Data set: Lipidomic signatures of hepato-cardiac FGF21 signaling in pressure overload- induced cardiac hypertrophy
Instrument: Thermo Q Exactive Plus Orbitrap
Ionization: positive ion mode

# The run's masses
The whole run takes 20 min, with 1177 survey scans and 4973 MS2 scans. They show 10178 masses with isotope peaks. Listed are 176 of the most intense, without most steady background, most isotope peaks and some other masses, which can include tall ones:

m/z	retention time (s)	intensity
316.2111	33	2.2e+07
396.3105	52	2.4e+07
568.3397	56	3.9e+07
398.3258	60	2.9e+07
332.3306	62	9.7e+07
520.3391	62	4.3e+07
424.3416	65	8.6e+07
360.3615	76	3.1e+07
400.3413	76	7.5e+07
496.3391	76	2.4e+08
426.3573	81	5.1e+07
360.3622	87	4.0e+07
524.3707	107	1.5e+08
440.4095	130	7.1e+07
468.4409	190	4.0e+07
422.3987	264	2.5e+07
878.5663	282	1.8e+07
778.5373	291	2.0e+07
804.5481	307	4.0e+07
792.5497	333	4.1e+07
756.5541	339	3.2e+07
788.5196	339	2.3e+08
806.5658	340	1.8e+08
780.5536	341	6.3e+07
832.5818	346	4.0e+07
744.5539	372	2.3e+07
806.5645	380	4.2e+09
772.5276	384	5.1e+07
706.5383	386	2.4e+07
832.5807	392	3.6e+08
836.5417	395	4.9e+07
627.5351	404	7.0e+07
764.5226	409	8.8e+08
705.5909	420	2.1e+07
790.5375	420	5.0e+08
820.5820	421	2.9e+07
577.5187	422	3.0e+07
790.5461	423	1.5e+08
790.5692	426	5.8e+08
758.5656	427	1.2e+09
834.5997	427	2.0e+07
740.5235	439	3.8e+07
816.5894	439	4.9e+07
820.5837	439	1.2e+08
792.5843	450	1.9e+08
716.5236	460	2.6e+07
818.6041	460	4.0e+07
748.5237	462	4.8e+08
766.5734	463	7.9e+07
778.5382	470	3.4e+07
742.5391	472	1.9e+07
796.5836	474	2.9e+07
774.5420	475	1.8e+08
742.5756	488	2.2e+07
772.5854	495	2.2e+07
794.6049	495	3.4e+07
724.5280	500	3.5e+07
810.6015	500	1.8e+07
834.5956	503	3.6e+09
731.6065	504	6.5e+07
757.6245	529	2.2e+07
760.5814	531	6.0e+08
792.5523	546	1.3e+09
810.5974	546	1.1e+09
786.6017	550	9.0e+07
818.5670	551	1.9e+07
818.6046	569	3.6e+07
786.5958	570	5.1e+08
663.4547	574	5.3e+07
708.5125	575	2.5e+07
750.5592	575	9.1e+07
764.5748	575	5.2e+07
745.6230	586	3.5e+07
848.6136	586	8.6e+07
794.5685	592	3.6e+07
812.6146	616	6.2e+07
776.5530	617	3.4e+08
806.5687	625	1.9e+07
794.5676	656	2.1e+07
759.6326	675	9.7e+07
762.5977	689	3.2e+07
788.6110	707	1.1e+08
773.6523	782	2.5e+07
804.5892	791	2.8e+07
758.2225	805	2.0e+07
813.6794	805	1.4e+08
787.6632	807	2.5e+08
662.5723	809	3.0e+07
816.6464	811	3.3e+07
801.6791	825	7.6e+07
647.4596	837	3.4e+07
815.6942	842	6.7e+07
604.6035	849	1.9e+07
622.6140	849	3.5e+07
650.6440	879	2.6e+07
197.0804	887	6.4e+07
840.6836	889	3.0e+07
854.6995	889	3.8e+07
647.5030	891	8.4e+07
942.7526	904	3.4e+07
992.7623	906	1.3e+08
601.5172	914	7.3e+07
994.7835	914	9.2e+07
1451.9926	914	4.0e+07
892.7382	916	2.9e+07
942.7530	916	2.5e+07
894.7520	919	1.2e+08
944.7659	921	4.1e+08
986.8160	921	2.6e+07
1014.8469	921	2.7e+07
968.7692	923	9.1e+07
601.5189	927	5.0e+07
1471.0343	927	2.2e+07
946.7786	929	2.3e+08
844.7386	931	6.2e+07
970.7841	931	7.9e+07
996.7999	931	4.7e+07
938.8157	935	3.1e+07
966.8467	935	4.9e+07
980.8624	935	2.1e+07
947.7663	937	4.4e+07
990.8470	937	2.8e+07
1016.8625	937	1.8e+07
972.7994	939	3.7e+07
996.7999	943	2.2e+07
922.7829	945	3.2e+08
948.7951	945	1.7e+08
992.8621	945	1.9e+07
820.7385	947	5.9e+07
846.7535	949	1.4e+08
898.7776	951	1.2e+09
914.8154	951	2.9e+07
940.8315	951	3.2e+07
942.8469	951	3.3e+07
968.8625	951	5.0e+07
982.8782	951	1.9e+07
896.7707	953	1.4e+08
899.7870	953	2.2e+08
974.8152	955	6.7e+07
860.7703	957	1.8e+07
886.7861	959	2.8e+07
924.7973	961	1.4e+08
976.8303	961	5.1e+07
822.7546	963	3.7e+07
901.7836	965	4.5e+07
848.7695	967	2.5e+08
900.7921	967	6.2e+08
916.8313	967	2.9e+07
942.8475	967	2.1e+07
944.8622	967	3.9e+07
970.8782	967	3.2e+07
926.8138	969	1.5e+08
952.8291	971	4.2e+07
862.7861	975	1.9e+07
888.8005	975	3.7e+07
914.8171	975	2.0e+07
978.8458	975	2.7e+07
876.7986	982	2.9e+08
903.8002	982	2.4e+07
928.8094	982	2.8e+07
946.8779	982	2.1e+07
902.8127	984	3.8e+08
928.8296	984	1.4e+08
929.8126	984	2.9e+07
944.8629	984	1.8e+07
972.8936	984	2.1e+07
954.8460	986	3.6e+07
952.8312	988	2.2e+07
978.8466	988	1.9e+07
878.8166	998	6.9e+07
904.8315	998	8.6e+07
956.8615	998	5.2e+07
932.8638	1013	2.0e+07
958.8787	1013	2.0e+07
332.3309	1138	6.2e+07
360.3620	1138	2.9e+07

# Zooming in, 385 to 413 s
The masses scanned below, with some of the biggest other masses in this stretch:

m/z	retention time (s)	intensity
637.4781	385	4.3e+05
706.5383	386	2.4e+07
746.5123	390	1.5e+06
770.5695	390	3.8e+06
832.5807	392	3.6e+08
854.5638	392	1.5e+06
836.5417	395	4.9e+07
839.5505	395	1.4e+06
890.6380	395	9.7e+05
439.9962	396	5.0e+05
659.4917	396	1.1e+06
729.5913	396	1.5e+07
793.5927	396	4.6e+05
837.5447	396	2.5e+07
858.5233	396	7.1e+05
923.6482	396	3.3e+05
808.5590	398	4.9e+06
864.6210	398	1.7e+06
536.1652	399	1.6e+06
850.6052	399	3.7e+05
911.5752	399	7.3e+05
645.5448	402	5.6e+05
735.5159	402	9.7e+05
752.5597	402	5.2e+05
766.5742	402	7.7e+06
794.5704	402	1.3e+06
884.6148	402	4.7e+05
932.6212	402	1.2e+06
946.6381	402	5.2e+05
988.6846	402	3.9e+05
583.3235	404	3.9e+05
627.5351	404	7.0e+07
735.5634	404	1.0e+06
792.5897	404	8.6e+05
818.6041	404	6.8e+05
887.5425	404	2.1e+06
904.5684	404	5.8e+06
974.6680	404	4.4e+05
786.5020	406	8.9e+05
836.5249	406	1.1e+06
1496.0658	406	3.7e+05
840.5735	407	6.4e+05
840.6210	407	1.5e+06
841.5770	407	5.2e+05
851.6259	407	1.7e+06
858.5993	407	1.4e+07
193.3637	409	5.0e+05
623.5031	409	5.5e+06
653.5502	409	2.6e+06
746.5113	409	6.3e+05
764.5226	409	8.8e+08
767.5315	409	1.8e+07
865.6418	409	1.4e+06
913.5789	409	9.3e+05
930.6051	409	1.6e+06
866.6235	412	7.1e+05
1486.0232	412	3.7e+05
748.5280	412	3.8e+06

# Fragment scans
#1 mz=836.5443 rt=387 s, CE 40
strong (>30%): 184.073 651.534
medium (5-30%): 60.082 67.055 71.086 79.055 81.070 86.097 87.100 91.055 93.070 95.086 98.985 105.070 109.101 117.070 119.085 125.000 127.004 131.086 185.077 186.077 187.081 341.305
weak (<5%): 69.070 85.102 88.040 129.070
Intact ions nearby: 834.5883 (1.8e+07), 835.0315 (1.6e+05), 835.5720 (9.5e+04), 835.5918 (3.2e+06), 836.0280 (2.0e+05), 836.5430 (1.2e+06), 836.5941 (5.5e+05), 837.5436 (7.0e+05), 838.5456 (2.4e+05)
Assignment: Fragments are those of a phosphatidylserine. Mass fits PS 40:6, C46H78NO10P, as [M+H]+.
Assigned peaks: 67.055 C5H7+; 69.070 C5H9+; 71.086 C5H11+; 79.055 C6H7+; 81.070 C6H9+; 85.102 C6H13+; 88.040 C3H6NO2+; 91.055 C7H7+; 93.070 C7H9+; 95.086 C7H11+; 98.985 H4O4P+; 105.070 C8H9+; 109.101 C8H13+; 117.070 C9H9+; 119.085 C9H11+; 129.070 C10H9+; 131.086 C10H11+; 186.077 C8H12NO4+; 341.305 C21H41O3+

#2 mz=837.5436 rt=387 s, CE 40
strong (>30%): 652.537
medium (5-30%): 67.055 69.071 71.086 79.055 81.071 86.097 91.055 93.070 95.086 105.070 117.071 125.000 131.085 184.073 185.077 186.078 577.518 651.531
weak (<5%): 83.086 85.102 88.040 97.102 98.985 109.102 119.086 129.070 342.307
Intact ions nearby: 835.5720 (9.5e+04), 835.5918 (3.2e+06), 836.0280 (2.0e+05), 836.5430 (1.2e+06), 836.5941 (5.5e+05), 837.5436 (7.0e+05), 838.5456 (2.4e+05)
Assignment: Fragments with one fitting formula: 131.085 C10H11+, 117.071 C9H9+, 105.070 C8H9+, 95.086 C7H11+, 93.070 C7H9+, 91.055 C7H7+, 86.097 C5H12N+, 81.071 C6H9+, 79.055 C6H7+, 71.086 C5H11+, 69.071 C5H9+, 67.055 C5H7+. Possible markers: 91.055 (benzyl or tropylium).

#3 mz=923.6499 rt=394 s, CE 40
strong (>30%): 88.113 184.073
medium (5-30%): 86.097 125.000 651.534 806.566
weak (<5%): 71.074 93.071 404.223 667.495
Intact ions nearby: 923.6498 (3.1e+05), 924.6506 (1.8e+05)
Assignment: Fragments with one fitting formula: 88.113 C5H14N+, 86.097 C5H12N+.

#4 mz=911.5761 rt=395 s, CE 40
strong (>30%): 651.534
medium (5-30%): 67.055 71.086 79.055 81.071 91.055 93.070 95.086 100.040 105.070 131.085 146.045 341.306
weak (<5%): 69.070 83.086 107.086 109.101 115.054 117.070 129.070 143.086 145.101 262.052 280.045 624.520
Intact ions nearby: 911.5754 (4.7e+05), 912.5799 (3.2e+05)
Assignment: Fragments with one fitting formula: 131.085 C10H11+, 105.070 C8H9+, 100.040 C4H6NO2+, 95.086 C7H11+, 93.070 C7H9+, 91.055 C7H7+, 81.071 C6H9+, 79.055 C6H7+, 71.086 C5H11+, 67.055 C5H7+.

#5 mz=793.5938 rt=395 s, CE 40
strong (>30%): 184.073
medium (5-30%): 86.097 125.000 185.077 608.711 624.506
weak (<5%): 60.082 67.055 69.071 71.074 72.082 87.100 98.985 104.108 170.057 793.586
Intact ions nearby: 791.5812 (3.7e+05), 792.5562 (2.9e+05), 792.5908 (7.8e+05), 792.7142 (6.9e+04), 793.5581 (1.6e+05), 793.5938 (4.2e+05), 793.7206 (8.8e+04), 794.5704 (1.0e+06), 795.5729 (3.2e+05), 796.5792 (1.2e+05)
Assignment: Probably PC O-38:6, C46H82NO7P, as [M+H]+. The selected precursor is its M+1 isotope peak. Estimated probability 0.84.

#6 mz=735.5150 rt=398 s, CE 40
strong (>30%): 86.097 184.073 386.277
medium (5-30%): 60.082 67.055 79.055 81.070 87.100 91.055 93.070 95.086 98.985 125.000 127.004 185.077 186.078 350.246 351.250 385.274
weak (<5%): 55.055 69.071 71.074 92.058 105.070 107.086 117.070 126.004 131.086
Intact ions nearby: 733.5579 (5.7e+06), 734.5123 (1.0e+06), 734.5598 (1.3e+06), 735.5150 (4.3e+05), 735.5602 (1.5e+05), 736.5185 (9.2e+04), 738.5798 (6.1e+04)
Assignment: Fragments with one fitting formula: 95.086 C7H11+, 93.070 C7H9+, 91.055 C7H7+, 86.097 C5H12N+, 81.070 C6H9+, 79.055 C6H7+, 67.055 C5H7+, 60.082 C3H10N+.

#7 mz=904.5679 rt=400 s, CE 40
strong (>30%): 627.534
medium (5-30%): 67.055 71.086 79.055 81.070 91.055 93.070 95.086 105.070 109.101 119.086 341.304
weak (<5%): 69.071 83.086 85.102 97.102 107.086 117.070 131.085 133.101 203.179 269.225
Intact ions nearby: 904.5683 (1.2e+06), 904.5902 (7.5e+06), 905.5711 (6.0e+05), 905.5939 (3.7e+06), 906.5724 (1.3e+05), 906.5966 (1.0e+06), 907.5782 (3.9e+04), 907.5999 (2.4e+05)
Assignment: Fragments with one fitting formula: 119.086 C9H11+, 109.101 C8H13+, 105.070 C8H9+, 95.086 C7H11+, 93.070 C7H9+, 91.055 C7H7+, 81.070 C6H9+, 79.055 C6H7+, 71.086 C5H11+, 67.055 C5H7+. Possible markers: 91.055 (benzyl or tropylium). The spectrum may be mixed.

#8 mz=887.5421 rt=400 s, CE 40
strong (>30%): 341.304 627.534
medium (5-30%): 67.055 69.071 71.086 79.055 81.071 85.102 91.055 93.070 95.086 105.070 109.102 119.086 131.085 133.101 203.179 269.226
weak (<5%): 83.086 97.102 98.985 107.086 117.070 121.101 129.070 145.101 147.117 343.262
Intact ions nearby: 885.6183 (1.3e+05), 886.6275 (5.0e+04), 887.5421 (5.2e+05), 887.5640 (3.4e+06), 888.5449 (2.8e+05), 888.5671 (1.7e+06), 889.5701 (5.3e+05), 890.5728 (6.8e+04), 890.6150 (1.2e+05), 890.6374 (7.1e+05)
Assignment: Fragments with one fitting formula: 133.101 C10H13+, 131.085 C10H11+, 119.086 C9H11+, 109.102 C8H13+, 105.070 C8H9+, 95.086 C7H11+, 93.070 C7H9+, 91.055 C7H7+, 85.102 C6H13+, 81.071 C6H9+, 79.055 C6H7+, 71.086 C5H11+, 69.071 C5H9+, 67.055 C5H7+. Possible markers: 91.055 (benzyl or tropylium). The spectrum may be mixed.

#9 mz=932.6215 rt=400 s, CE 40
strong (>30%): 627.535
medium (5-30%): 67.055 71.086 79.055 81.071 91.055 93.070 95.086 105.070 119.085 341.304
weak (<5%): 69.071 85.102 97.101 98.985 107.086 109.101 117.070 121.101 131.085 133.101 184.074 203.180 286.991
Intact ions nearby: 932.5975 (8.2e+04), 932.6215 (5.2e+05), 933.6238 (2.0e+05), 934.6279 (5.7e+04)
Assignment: Ion formula probably C49H91NO13P+. The call may need more than this one scan. Estimated probability 0.68.
Assigned peaks: 67.055 C5H7+; 71.086 C5H11+; 79.055 C6H7+; 81.071 C6H9+; 85.102 C6H13+; 91.055 C7H7+; 93.070 C7H9+; 95.086 C7H11+; 105.070 C8H9+; 109.101 C8H13+; 119.085 C9H11+; 341.304 C21H41O3+; 627.535 C41H71O4+

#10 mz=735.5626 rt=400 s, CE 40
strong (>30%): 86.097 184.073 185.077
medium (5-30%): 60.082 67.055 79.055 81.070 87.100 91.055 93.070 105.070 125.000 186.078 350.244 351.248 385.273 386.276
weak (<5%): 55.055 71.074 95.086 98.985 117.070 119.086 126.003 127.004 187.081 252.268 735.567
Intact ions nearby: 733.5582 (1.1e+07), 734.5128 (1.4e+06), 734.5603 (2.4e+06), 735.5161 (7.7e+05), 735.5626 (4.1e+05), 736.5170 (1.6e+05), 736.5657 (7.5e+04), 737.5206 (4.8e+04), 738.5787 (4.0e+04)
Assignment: Fragments with one fitting formula: 105.070 C8H9+, 93.070 C7H9+, 91.055 C7H7+, 86.097 C5H12N+, 81.070 C6H9+, 79.055 C6H7+, 67.055 C5H7+, 60.082 C3H10N+. Ranked ion formulas (unconfirmed): C39H80N2O8P+, score 0.14. The spectrum may be mixed.

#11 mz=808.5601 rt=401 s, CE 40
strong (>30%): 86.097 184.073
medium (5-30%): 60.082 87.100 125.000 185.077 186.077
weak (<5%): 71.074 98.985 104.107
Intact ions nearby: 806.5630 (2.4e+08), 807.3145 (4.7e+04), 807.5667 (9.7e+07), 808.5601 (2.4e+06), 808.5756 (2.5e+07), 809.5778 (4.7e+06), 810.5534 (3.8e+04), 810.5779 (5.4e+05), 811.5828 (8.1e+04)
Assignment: Fragments with one fitting formula: 86.097 C5H12N+, 60.082 C3H10N+. The spectrum may be mixed.

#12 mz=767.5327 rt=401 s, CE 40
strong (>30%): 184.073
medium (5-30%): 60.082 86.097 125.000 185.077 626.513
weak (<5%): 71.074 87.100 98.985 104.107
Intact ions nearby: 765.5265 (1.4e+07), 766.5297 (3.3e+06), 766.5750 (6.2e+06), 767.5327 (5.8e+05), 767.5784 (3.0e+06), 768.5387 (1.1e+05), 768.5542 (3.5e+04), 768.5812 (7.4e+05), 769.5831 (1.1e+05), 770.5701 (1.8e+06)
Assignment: Fragments with one fitting formula: 86.097 C5H12N+, 60.082 C3H10N+. The spectrum may be mixed.

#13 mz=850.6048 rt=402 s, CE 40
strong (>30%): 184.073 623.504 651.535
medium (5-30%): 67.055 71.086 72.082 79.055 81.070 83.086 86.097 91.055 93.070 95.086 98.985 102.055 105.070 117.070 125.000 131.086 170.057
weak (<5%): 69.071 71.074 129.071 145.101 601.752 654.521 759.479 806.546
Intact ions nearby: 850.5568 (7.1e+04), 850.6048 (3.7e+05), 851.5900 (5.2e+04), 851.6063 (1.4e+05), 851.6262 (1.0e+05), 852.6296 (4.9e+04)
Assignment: Fragments with one fitting formula: 131.086 C10H11+, 117.070 C9H9+, 105.070 C8H9+, 102.055 C4H8NO2+, 95.086 C7H11+, 93.070 C7H9+, 91.055 C7H7+, 86.097 C5H12N+, 83.086 C6H11+, 81.070 C6H9+, 79.055 C6H7+, 72.082 C4H10N+, 71.086 C5H11+, 67.055 C5H7+. Possible markers: 91.055 (benzyl or tropylium).

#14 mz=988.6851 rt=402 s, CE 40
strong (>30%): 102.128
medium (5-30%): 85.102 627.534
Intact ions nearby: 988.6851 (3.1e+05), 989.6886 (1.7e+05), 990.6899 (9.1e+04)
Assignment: Fragments with one fitting formula: 102.128 C6H16N+, 85.102 C6H13+.

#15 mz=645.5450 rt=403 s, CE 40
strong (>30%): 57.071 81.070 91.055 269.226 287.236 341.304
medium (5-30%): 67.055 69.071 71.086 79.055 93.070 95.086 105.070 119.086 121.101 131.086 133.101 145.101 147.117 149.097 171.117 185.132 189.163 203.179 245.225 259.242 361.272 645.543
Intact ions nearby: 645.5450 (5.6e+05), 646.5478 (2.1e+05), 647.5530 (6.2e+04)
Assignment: Ion formula probably C41H73O5+.
Assigned peaks: 57.071 C4H9+; 67.055 C5H7+; 69.071 C5H9+; 71.086 C5H11+; 79.055 C6H7+; 81.070 C6H9+; 91.055 C7H7+; 93.070 C7H9+; 95.086 C7H11+; 105.070 C8H9+; 119.086 C9H11+; 121.101 C9H13+; 131.086 C10H11+; 133.101 C10H13+; 145.101 C11H13+; 147.117 C11H15+; 149.097 C10H13O+; 171.117 C13H15+; 185.132 C14H17+; 203.179 C15H23+; 259.242 C19H31+; 269.226 C20H29+; 287.236 C20H31O+; 645.543 C41H73O5+ precursor

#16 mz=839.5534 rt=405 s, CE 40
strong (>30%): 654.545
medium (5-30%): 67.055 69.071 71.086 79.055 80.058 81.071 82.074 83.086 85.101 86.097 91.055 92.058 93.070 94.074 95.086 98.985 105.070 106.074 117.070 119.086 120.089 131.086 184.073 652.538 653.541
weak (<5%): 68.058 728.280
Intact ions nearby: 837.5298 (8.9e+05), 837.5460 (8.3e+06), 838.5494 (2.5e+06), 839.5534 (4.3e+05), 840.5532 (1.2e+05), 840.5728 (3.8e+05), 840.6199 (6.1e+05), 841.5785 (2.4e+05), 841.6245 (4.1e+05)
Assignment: Composition C48H81NaO8P+; not identified further. Another ion of the same compound would help confirm this. Estimated probability 0.96.
Assigned peaks: 67.055 C5H7+; 69.071 C5H9+; 71.086 C5H11+; 79.055 C6H7+; 81.071 C6H9+; 83.086 C6H11+; 85.101 C6H13+; 91.055 C7H7+; 93.070 C7H9+; 95.086 C7H11+; 105.070 C8H9+; 117.070 C9H9+; 119.086 C9H11+; 131.086 C10H11+

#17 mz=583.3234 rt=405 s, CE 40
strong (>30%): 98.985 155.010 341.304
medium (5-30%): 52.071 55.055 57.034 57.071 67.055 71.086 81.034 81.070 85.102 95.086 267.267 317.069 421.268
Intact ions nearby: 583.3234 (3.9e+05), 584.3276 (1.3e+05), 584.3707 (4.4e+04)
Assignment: Probably LPI 18:0, C27H53O12P, as [M+H-H2O]+. Estimated probability 0.84.
Assigned peaks: 55.055 C4H7+; 57.034 C3H5O+; 57.071 C4H9+; 67.055 C5H7+; 71.086 C5H11+; 81.034 C5H5O+; 81.070 C6H9+; 85.102 C6H13+; 95.086 C7H11+; 98.985 H4O4P+; 155.010 C3H8O5P+; 341.304 C21H41O3+

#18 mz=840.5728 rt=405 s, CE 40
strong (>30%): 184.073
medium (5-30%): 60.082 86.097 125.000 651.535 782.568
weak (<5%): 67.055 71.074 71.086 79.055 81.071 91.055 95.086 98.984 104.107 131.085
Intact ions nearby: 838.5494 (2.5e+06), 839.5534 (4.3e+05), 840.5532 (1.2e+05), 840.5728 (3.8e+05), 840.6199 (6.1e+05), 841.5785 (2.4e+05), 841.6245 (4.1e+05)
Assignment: Ion formula probably C46H83NO10P+. Another ion of the same compound would help confirm this. Estimated probability 0.76. The spectrum may be mixed.
Assigned peaks: 60.082 C3H10N+; 86.097 C5H12N+; 91.055 C7H7+; 125.000 C2H6O4P+; 184.073 C5H15NO4P+; 782.568 C44H81NO8P+ loss of C2H2O2

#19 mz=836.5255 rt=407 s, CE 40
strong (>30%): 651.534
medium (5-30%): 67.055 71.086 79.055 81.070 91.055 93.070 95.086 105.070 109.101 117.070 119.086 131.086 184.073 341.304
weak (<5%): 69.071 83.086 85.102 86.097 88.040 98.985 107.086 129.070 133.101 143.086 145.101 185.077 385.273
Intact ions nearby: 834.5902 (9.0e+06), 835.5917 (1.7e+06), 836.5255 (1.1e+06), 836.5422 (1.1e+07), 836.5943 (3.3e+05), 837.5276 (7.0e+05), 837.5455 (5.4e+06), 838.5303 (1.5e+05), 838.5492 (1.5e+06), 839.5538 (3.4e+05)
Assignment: Fragments with one fitting formula: 131.086 C10H11+, 119.086 C9H11+, 117.070 C9H9+, 109.101 C8H13+, 105.070 C8H9+, 95.086 C7H11+, 93.070 C7H9+, 91.055 C7H7+, 81.070 C6H9+, 79.055 C6H7+, 71.086 C5H11+, 67.055 C5H7+. Possible markers: 91.055 (benzyl or tropylium). The spectrum may be mixed.

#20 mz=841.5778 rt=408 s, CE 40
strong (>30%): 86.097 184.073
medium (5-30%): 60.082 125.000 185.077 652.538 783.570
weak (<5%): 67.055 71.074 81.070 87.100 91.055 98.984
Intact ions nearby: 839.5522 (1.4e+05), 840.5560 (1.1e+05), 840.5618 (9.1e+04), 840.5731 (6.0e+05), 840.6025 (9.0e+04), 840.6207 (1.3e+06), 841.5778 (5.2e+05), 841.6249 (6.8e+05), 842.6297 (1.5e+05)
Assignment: Fragments with one fitting formula: 86.097 C5H12N+, 60.082 C3H10N+. The spectrum may be mixed.

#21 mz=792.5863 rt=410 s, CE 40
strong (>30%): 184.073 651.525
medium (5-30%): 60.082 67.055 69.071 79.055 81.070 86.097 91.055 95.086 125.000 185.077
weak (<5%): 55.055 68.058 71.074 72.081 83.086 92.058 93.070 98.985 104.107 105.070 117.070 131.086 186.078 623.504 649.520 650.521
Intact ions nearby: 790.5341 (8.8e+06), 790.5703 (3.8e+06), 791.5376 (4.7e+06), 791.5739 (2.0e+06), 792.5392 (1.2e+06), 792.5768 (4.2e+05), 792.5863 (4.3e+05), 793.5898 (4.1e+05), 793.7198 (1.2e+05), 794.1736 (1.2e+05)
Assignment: Probably PC O-38:6, C46H82NO7P, as [M+H]+. Estimated probability 0.88. The spectrum may be mixed.
Assigned peaks: 55.055 C4H7+; 60.082 C3H10N+; 67.055 C5H7+; 69.071 C5H9+; 79.055 C6H7+; 81.070 C6H9+; 86.097 C5H12N+; 91.055 C7H7+; 93.070 C7H9+; 95.086 C7H11+; 98.985 H4O4P+; 125.000 C2H6O4P+; 184.073 C5H15NO4P+

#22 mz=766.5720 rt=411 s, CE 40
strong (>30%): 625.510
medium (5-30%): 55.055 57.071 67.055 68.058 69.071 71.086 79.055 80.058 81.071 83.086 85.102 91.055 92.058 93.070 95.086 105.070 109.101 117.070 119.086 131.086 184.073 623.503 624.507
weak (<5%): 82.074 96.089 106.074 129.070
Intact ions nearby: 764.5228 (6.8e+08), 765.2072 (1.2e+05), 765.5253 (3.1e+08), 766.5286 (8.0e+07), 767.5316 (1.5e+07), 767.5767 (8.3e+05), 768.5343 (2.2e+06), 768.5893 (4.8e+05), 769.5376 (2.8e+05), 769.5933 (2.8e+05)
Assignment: Ion formula probably C44H81NO7P+. Estimated probability 0.50. The spectrum may be mixed.
Assigned peaks: 55.055 C4H7+; 57.071 C4H9+; 67.055 C5H7+; 69.071 C5H9+; 71.086 C5H11+; 79.055 C6H7+; 81.071 C6H9+; 83.086 C6H11+; 85.102 C6H13+; 91.055 C7H7+; 93.070 C7H9+; 95.086 C7H11+; 105.070 C8H9+; 109.101 C8H13+; 117.070 C9H9+; 119.086 C9H11+; 129.070 C10H9+; 131.086 C10H11+; 184.073 C5H15NO4P+

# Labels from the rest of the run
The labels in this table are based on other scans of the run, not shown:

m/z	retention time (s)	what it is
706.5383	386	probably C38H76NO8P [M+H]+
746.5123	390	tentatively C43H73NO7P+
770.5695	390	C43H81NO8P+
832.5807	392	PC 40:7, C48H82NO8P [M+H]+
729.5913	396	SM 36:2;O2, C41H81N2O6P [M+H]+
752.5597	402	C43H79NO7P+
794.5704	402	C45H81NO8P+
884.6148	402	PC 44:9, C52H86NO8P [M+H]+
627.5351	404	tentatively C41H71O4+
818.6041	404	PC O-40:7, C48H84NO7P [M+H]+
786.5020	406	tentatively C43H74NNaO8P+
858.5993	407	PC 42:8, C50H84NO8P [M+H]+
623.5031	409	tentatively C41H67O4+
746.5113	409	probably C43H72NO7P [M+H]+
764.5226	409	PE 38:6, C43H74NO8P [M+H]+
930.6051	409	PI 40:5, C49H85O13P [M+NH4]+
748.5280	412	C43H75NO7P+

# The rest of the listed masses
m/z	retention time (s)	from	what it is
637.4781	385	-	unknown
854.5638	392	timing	probably [M+Na]+ of the molecule that gives 832.5807 (PC 40:7)
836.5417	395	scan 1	PS 40:6, C46H78NO10P [M+H]+
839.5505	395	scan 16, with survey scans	probably an isotope peak of 836.5417, and not the ion that its scan alone suggests
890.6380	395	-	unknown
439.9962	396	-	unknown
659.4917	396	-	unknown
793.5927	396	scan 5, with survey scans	probably an isotope peak of 792.5897
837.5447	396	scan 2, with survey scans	probably an isotope peak of 836.5417
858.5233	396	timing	probably [M+Na]+ of the molecule that gives 836.5417 (PS 40:6)
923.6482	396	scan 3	unknown
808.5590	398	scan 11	unknown
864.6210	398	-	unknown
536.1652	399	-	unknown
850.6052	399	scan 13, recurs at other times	unknown (perhaps background, or a peak's tail)
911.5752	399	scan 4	unknown
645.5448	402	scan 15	tentatively C41H73O5+
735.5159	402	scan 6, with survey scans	probably an isotope peak of 734.5128
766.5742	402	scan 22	tentatively C44H81NO7P+ (the spectrum may be mixed)
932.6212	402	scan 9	tentatively C49H91NO13P+
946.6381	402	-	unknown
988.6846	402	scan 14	unknown
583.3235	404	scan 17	likely LPI 18:0, C27H53O12P [M+H-H2O]+
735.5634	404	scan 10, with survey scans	probably an isotope peak of 732.5546
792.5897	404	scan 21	likely PC O-38:6, C46H82NO7P [M+H]+ (the spectrum may be mixed)
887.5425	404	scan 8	unknown
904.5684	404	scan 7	unknown
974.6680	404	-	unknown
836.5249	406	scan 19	unknown
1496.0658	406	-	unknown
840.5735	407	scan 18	tentatively C46H83NO10P+ (the spectrum may be mixed)
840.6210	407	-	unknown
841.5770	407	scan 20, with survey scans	probably an isotope peak of 840.5735
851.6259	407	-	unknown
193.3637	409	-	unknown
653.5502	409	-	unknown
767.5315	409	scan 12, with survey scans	probably an isotope peak of 764.5226
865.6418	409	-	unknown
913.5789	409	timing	probably [M+H]+ of the molecule that gives 930.6051 (PI 40:5)
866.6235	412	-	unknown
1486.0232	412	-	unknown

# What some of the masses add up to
- At 392 s, 2 masses probably come from one molecule, PC 40:7 (C48H82NO8P): 832.5807 [M+H]+ and 854.5638 [M+Na]+.
- At 395 s, 2 masses probably come from one molecule, PS 40:6 (C46H78NO10P): 836.5417 [M+H]+ and 858.5233 [M+Na]+.
- At 409 s, 2 masses probably come from one molecule, PI 40:5 (C49H85O13P): 930.6051 [M+NH4]+ and 913.5789 [M+H]+.